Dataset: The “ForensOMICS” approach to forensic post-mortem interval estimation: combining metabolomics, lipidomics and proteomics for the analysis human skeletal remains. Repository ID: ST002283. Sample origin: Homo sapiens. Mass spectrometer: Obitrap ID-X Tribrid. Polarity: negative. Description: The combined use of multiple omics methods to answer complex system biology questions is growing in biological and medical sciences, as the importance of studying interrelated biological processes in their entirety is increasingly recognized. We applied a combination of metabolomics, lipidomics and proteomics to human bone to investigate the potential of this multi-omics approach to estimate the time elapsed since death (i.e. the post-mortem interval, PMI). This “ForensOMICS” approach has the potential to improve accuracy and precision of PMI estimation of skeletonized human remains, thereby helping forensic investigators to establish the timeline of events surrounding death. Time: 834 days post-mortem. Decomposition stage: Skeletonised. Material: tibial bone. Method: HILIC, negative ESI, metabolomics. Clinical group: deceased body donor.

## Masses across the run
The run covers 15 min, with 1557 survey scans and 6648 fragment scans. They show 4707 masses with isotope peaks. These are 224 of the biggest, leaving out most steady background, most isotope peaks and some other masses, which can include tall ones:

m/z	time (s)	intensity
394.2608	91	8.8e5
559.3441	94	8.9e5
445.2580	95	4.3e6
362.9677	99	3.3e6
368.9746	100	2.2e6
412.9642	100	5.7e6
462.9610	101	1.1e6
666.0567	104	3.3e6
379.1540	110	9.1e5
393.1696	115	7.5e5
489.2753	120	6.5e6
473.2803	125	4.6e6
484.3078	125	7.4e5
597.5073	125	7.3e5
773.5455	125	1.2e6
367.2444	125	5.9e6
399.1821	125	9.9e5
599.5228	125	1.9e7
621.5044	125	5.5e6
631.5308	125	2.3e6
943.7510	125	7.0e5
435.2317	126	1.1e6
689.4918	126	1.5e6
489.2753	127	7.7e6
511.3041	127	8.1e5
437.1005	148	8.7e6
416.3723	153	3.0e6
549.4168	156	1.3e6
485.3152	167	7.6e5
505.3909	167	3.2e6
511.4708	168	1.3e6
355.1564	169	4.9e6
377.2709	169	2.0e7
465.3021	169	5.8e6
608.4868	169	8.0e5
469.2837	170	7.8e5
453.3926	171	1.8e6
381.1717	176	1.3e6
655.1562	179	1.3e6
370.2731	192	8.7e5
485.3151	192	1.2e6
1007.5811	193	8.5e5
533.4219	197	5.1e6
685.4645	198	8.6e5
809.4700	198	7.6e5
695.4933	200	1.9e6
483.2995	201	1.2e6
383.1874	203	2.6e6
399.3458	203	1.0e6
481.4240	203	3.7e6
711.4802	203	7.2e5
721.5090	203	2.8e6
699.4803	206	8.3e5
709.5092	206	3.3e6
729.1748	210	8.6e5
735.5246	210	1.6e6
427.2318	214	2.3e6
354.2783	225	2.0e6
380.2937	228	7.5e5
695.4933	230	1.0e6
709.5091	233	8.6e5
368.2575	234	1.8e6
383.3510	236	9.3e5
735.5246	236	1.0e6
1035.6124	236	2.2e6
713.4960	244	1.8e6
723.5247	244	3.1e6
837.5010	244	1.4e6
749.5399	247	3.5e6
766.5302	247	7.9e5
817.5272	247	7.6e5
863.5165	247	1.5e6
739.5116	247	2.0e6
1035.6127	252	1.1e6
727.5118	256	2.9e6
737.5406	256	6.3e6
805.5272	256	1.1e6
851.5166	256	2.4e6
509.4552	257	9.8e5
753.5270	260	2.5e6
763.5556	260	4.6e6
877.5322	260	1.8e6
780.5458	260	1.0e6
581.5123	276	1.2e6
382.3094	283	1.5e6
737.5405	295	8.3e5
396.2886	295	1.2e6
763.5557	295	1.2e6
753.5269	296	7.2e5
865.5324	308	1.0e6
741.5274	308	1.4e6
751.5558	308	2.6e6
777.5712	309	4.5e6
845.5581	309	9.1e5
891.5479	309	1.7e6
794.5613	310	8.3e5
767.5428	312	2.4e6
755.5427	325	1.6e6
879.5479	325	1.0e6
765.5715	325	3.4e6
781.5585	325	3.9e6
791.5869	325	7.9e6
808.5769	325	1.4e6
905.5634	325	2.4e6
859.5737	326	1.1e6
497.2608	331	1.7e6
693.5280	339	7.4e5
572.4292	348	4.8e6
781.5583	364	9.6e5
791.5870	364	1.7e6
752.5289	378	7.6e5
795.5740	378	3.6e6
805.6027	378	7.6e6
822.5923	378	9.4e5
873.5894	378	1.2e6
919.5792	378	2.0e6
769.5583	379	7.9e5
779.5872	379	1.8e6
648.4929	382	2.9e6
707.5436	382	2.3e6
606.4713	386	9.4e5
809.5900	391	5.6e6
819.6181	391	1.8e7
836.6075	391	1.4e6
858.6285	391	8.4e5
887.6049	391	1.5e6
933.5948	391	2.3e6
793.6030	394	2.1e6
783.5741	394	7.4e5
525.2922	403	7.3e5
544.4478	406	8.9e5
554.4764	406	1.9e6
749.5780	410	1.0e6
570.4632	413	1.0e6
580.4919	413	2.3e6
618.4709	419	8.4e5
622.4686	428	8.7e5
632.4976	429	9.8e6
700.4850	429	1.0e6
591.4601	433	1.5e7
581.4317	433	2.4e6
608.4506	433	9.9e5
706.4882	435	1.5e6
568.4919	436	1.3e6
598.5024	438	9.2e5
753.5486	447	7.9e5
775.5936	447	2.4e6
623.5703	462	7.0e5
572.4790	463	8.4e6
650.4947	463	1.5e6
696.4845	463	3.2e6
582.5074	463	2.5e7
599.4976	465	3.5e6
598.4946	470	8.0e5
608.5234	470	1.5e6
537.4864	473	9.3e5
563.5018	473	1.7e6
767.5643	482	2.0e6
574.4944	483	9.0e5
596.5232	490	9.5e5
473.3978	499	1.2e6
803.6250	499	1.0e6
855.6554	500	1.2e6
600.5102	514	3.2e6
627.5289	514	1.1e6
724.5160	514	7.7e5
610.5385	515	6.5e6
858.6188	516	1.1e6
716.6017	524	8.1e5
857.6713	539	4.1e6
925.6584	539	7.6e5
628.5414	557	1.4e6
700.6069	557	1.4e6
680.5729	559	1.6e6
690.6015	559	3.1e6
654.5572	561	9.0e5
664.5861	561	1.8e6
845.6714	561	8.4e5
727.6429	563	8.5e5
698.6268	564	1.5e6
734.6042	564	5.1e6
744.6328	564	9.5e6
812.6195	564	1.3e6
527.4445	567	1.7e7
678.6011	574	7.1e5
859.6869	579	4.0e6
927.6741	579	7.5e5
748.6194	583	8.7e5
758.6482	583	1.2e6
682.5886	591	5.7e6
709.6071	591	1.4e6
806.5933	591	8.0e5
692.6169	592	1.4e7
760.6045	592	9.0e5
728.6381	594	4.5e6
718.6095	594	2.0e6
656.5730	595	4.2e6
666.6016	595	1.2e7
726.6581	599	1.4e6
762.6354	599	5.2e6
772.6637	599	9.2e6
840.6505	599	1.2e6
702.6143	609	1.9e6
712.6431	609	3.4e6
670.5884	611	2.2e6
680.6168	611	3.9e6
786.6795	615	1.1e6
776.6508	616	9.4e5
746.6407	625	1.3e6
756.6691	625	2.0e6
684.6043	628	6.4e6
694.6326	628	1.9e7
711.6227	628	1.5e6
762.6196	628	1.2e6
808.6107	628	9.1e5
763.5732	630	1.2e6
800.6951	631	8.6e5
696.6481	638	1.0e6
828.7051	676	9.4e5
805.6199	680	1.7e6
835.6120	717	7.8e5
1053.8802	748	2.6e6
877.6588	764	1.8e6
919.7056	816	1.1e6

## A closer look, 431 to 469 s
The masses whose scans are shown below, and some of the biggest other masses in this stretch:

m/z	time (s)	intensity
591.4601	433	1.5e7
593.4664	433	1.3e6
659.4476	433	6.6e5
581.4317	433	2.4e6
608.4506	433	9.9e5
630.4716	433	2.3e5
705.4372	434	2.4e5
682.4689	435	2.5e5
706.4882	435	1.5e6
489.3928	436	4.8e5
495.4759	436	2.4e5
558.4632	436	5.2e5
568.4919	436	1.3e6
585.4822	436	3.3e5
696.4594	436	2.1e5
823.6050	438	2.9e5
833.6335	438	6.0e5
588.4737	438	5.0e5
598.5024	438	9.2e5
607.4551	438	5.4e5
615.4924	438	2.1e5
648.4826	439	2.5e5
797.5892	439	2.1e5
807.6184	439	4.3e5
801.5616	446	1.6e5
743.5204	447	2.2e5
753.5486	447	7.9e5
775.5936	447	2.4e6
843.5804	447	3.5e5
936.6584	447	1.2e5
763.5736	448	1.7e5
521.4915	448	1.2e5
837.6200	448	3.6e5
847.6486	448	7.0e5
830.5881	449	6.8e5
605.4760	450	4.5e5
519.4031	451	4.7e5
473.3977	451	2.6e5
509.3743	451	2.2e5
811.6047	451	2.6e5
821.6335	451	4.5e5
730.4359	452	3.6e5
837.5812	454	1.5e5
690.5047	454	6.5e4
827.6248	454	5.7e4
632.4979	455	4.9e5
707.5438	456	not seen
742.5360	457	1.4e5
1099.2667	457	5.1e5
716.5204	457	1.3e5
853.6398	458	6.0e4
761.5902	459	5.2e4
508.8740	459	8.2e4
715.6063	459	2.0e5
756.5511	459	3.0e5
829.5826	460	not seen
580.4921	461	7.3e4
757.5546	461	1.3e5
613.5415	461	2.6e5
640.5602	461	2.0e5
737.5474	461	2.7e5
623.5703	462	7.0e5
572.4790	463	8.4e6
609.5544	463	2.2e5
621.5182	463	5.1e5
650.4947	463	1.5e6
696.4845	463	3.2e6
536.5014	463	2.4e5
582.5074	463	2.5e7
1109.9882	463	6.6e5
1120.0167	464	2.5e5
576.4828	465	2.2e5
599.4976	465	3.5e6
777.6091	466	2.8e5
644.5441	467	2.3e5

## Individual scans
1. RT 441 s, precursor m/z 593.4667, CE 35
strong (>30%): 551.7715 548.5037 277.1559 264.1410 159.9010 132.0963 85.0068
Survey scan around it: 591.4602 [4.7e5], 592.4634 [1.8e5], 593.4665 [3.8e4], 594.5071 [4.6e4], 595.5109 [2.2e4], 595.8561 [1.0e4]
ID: Ion formula probably C36H63O6-. The selected precursor is its M+2 isotope peak.

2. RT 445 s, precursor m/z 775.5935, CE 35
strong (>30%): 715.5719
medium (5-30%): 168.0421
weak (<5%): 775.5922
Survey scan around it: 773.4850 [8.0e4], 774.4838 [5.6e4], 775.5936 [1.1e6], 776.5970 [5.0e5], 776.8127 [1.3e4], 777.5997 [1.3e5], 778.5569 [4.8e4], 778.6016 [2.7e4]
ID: [M+HCOO]- of SM 36:1;O2, C41H83N2O6P. (p = 0.96).
Fragment ions:
- 168.0421 = C4H11NO4P-
- 715.5719 = C40H80N2O6P- loss of C2H4O2
- 775.5922 = C42H84N2O8P- precursor

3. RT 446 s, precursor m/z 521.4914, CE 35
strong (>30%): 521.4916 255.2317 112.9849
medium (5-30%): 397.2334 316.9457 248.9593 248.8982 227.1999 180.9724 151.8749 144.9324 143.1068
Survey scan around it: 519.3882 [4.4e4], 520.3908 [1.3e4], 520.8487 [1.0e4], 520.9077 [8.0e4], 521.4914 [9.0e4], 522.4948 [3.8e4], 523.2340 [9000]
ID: Ion formula C34H65O3-; adduct and structure open. This scan alone may not settle the call. The spectrum may be mixed.

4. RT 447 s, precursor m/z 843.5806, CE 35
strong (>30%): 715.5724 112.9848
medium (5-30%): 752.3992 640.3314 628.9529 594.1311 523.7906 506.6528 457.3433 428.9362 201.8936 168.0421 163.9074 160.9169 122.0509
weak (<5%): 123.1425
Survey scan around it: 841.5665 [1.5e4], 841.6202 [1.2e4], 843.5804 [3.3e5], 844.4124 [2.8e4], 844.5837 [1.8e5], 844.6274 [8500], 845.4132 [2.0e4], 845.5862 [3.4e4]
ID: Elutes with scan 2, and together they fit one molecule, C41H83N2O6P, as [M+HCOO]- there and [M+HCOO+HCOONa]- here. The ion is then C43H85N2NaO10P-.
Fragment ions:
- 112.9848 = C2H2NaO4-

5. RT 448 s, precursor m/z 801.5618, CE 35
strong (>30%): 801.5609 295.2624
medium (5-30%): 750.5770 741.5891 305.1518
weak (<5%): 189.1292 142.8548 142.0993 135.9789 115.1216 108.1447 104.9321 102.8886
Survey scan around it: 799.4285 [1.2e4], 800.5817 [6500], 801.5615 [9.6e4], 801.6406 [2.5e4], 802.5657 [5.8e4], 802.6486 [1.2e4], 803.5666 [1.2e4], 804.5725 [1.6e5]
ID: Ion formula probably C44H82O10P-. This scan alone may not settle the call. (p = 0.69).
Fragment ions:
- 189.1292 = C13H17O-
- 295.2624 = C19H35O2-
- 801.5609 = C44H82O10P- precursor

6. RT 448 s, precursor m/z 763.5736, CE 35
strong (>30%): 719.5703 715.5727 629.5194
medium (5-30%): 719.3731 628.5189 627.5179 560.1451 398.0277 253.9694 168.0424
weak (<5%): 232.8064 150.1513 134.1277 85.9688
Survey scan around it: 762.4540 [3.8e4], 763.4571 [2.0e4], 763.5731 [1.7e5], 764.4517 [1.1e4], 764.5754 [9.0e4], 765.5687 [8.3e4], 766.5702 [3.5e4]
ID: Ion formula probably C45H79O9-. This ion alone may not settle the call.

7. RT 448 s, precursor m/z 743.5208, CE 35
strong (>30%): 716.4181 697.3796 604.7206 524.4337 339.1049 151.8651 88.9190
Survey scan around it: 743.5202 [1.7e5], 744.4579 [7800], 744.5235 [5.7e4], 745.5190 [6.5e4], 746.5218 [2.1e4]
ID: Ion formula probably C42H76ClO8-. This ion alone may not settle the call. Some main peaks are unassigned, so the spectrum may be mixed.

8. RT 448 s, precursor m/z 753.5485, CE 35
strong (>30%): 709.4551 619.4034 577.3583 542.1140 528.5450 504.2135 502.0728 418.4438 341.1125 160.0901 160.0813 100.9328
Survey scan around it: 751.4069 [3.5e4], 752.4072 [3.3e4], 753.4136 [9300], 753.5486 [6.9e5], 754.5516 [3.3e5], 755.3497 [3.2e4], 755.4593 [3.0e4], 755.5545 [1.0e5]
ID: Ion formula C43H77O10-; adduct and structure open. This scan alone may not settle the call. Some main peaks are unassigned, so the spectrum may be mixed.

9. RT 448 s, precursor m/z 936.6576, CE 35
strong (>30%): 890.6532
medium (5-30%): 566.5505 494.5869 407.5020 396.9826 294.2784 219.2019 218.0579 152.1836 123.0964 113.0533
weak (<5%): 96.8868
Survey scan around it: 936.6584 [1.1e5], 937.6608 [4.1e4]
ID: Ion formula probably C53H93NO10P-. The selected precursor is its M+2 isotope peak. (p = 0.67)

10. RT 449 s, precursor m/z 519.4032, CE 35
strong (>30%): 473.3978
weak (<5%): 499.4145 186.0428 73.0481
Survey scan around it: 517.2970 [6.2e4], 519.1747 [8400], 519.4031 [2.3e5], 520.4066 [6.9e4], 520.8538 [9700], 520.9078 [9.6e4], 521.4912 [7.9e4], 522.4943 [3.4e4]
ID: Ion formula probably C32H55O5-. (p = 0.79).
Fragment ions:
- 473.3978 = C31H53O3- loss of CH2O2

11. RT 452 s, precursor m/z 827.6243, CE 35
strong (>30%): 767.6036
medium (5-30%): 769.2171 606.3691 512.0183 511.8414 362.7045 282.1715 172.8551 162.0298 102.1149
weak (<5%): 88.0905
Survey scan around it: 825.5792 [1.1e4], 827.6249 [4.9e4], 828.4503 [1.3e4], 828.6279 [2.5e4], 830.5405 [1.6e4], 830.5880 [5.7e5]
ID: A weak lead: SM 40:3;O2, C45H87N2O6P, [M+HCOO]-. This scan alone may not settle the call. (p = 0.90).
Fragment ions:
- 282.1715 = C15H24NO4-
- 767.6036 = C44H84N2O6P- loss of C2H4O2

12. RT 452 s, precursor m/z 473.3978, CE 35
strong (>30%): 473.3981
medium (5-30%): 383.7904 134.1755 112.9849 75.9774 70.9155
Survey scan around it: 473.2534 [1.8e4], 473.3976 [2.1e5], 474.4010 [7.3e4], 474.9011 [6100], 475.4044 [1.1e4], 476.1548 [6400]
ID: Appears at about the same time as scan 10, and together they fit one molecule, C31H54O3, as [M+HCOO]- there and [M-H]- here. That would make the ion C31H53O3-.

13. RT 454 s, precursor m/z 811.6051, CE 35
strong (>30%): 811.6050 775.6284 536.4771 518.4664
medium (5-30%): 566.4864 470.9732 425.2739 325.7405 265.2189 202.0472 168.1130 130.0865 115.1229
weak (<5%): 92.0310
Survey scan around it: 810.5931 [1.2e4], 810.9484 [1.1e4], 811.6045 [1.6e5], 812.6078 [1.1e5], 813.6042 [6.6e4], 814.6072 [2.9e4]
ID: Neutral losses: HCl to 775.6284.

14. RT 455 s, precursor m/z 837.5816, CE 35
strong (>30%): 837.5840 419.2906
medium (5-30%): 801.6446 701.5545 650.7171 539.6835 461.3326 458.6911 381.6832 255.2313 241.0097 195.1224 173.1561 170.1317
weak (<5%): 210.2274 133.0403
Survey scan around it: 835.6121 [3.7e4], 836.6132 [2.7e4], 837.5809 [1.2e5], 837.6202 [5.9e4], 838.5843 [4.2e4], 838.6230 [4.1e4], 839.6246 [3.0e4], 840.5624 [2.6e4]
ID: Ion formula probably C44H87ClN2O8P-. This ion alone may not settle the call. (p = 0.56).
Fragment ions:
- 195.1224 = C8H19O5-
- 255.2313 = C16H31O2-
- 837.5840 = C44H87ClN2O8P- precursor

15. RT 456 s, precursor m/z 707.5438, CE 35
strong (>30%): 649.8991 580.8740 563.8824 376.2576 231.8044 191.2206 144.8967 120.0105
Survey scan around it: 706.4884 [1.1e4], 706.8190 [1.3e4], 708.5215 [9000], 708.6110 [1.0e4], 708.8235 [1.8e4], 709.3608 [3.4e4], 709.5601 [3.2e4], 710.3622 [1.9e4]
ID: Ion formula probably C42H75O8-. This scan alone may not settle the call. Some main peaks are unassigned, so the spectrum may be mixed.

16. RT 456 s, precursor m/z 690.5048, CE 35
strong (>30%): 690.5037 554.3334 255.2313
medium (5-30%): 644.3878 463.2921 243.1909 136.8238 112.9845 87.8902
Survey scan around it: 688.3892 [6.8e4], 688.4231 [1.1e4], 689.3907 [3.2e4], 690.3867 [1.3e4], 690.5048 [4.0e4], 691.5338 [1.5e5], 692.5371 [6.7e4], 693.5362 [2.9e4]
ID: Ion formula C37H73NO8P-; adduct and structure open. This scan alone may not settle the call.

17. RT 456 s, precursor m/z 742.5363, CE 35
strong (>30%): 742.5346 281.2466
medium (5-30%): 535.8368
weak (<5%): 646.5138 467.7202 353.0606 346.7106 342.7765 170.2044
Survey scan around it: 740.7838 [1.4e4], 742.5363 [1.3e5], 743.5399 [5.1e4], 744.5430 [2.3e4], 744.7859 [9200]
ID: Ion formula probably C41H77NO8P-. (p = 0.65).
Fragment ions:
- 281.2466 = C18H33O2-
- 646.5138 = C36H73NO6P- loss of C5H4O2
- 742.5346 = C41H77NO8P- precursor

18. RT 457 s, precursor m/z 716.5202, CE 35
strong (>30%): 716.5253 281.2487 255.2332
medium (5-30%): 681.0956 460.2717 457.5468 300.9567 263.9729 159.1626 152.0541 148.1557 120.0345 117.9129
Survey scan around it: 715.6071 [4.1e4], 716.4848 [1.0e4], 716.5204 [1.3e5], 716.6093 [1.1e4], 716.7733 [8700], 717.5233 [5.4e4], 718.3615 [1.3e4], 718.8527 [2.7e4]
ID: Likely the lipid PE 34:1 (C39H76NO8P, [M-H]-). (p = 0.79).
Fragment ions:
- 255.2332 = C16H31O2-
- 281.2487 = C18H33O2-
- 716.5253 = C39H75NO8P- precursor

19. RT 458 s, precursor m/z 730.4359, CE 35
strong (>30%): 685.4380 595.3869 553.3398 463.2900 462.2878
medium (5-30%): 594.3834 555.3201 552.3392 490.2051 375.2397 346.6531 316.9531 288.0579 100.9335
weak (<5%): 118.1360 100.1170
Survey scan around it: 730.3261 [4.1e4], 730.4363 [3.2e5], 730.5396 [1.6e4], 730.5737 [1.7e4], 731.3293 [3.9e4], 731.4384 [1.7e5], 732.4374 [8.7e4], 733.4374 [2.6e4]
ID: Ranked ion formulas (unconfirmed): C37H64NO13-, score 0.47.

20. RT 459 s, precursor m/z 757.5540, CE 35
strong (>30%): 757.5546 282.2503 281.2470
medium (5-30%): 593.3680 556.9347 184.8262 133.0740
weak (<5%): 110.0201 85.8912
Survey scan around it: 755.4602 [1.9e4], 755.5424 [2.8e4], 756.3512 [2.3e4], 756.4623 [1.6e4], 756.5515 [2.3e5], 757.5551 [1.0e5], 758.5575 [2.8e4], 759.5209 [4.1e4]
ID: C42H79NO8P-; most likely C42H80NO8P as [M-H]-. No structure assigned. (p = 0.79) Likely class: Glycerophospholipids. The selected precursor is its M+1 isotope peak.

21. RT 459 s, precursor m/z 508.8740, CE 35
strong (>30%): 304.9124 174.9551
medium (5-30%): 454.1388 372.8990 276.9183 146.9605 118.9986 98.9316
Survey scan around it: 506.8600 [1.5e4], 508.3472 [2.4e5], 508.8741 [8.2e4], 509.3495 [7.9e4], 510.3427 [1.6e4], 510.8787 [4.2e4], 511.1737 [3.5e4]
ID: Likely inorganic or metal-containing ion. (p = 0.80) The spectrum may be mixed.

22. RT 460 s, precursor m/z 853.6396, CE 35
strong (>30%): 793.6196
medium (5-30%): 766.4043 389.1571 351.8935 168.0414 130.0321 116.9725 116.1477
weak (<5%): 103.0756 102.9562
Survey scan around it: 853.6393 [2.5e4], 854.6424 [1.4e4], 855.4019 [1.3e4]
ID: A weak lead: PE-Cer 44:4;O2, C46H87N2O6P, [M+CH3COO]-. This scan alone may not settle the call. (p = 0.69).
Fragment ions:
- 103.0756 = C5H11O2-
- 168.0414 = C4H11NO4P-
- 793.6196 = C46H86N2O6P- loss of C2H4O2

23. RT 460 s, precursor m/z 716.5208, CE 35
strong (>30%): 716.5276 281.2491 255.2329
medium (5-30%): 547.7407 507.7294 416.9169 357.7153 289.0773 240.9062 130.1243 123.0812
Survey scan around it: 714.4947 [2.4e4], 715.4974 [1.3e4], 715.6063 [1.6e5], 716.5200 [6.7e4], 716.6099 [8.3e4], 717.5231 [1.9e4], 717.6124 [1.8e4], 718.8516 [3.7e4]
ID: Likely the lipid PE 34:1 (C39H76NO8P, [M-H]-). (p = 0.74) The spectrum may be mixed.
Fragment ions:
- 123.0812 = C8H11O-
- 130.1243 = C7H16NO-
- 255.2329 = C16H31O2-
- 281.2491 = C18H33O2-
- 716.5276 = C39H75NO8P- precursor

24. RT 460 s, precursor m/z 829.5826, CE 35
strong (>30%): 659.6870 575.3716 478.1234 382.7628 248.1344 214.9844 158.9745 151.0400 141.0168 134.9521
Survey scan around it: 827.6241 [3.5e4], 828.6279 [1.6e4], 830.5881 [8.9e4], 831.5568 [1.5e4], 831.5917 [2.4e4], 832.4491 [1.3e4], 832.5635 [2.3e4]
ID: Ion formula probably C47H82NaO10-. This ion alone may not settle the call. Some main peaks are unassigned, so the spectrum may be mixed.

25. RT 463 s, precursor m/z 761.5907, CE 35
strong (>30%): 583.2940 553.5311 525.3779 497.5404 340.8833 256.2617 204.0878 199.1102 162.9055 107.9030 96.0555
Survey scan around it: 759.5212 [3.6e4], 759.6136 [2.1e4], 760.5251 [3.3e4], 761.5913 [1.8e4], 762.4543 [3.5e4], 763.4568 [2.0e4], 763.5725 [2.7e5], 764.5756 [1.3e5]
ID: Ion formula C46H81O8-; adduct and structure open. This scan alone may not settle the call. Some main peaks are unassigned, so the spectrum may be mixed.

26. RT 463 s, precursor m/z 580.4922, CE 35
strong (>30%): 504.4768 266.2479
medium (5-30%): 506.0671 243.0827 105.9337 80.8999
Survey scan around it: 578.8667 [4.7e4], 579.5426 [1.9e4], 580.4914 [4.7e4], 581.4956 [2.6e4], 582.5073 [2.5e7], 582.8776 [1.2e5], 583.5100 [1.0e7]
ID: Ion formula probably C35H66NO5-. (p = 0.52).
Fragment ions:
- 266.2479 = C17H32NO-
- 504.4768 = C33H62NO2- loss of C2H4O3

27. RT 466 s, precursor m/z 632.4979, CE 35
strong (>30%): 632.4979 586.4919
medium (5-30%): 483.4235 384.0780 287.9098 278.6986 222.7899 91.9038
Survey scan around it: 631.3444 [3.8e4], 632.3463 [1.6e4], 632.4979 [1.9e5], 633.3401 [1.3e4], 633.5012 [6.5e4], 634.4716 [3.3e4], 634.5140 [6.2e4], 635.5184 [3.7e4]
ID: Ranked ion formulas (unconfirmed): C35H71NO6P-, score 0.17; C37H66N3O5-, score 0.08. Neutral losses: CH2O2 to 586.4919.

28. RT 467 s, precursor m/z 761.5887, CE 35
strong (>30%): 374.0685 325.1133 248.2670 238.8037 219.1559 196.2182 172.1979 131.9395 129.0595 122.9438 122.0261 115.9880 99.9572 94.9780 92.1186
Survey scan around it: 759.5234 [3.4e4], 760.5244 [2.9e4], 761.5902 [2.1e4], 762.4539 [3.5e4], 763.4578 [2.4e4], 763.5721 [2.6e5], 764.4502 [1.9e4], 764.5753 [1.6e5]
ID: Ion formula C46H81O8-; adduct and structure open. This scan alone may not settle the call. Some main peaks are unassigned, so the spectrum may be mixed.

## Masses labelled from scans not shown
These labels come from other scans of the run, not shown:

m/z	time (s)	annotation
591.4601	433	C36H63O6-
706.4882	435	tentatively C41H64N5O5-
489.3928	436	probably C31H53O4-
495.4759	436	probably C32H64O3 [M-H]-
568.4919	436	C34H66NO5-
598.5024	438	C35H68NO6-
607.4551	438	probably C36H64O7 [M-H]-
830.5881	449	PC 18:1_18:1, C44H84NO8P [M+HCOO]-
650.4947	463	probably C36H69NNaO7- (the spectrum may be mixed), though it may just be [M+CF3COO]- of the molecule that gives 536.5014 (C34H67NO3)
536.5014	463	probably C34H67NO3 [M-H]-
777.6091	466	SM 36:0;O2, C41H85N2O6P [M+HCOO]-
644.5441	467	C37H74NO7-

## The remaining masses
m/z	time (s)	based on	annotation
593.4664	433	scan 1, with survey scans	probably an isotope peak of 591.4601
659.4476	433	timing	probably [M+HCOO+HCOONa]- of the molecule that gives 591.4601 (C35H62O4)
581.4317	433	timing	probably [M+Cl]- of the molecule that gives 591.4601 (C35H62O4)
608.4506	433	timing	probably [M+NO3]- of the molecule that gives 591.4601 (C35H62O4)
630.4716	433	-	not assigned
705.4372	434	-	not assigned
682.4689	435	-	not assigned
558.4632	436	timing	probably [M+Cl]- of the molecule that gives 568.4919 (C33H65NO3)
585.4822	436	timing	probably [M+NO3]- of the molecule that gives 568.4919 (C33H65NO3)
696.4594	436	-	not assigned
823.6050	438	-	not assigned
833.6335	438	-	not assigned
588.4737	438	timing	probably [M+Cl]- of the molecule that gives 598.5024 (C34H67NO4)
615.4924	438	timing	probably [M+NO3]- of the molecule that gives 598.5024 (C34H67NO4)
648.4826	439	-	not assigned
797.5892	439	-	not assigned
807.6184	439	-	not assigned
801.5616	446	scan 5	tentatively C44H82O10P-
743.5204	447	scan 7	tentatively C42H76ClO8- (the spectrum may be mixed)
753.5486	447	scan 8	probably C43H77O10- (the spectrum may be mixed)
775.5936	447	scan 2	SM 36:1;O2, C41H83N2O6P [M+HCOO]-
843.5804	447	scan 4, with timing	probably [M+HCOO+HCOONa]- of the molecule that gives 775.5936 (SM 36:1;O2)
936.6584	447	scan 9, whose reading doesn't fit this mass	not assigned
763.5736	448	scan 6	tentatively C45H79O9-
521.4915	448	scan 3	probably C34H65O3- (the spectrum may be mixed)
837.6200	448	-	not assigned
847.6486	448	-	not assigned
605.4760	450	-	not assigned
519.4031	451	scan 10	tentatively C32H55O5-, which with 473.3977 and 509.3743 fits [M+HCOO]- of C31H54O3
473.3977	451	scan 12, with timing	probably [M-H]- of the molecule that gives 519.4031 (tentatively C31H54O3)
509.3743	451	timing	probably [M+Cl]- of the molecule that gives 519.4031 (tentatively C31H54O3)
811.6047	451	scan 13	not assigned
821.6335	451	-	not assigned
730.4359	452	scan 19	not assigned
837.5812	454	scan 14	tentatively C44H87ClN2O8P-
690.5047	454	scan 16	probably C37H73NO8P-
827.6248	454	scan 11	tentatively SM 40:3;O2, C45H87N2O6P [M+HCOO]-
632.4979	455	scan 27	not assigned
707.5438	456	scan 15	tentatively C42H75O8- (the spectrum may be mixed) (not in the survey scan, so doubtful)
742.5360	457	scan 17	tentatively C41H77NO8P-
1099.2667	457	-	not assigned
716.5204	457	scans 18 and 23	likely PE 34:1, C39H76NO8P [M-H]-
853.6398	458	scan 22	tentatively PE-Cer 44:4;O2, C46H87N2O6P [M+CH3COO]-
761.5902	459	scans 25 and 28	probably C46H81O8- (the spectrum may be mixed)
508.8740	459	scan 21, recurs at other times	probably an inorganic or metal-containing ion (perhaps background, or a peak's tail)
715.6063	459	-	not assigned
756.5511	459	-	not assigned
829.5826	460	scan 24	tentatively C47H82NaO10- (the spectrum may be mixed) (not in the survey scan, so doubtful)
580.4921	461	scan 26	tentatively C35H66NO5-
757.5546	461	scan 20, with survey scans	probably an isotope peak of 756.5511
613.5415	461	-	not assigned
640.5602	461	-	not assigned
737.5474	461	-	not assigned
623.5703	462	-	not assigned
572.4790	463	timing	probably [M+Cl]- of the molecule that gives 536.5014 (C34H67NO3)
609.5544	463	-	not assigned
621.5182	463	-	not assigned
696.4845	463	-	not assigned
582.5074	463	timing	probably [M+HCOO]- of the molecule that gives 536.5014 (C34H67NO3)
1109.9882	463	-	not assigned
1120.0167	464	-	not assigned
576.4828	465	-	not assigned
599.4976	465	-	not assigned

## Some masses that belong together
- At 433 s, 4 masses probably come from one molecule, C35H62O4: 591.4601 [M+HCOO]-, 581.4317 [M+Cl]-, 608.4506 [M+NO3]- and 659.4476 [M+HCOO+HCOONa]-.
- At 436 s, 3 masses probably come from one molecule, C33H65NO3: 568.4919 [M+HCOO]-, 558.4632 [M+Cl]- and 585.4822 [M+NO3]-.
- At 438 s, 3 masses probably come from one molecule, C34H67NO4: 598.5024 [M+HCOO]-, 588.4737 [M+Cl]- and 615.4924 [M+NO3]-.
- At 447 s, 2 masses probably come from one molecule, SM 36:1;O2 (C41H83N2O6P): 775.5936 [M+HCOO]- and 843.5804 [M+HCOO+HCOONa]-.
- At 451 s, 3 masses probably come from one molecule, C31H54O3: 519.4031 [M+HCOO]-, 473.3977 [M-H]- and 509.3743 [M+Cl]-.
- At 463 s, 3 masses probably come from one molecule, C34H67NO3: 536.5014 [M-H]-, 582.5074 [M+HCOO]- and 572.4790 [M+Cl]-.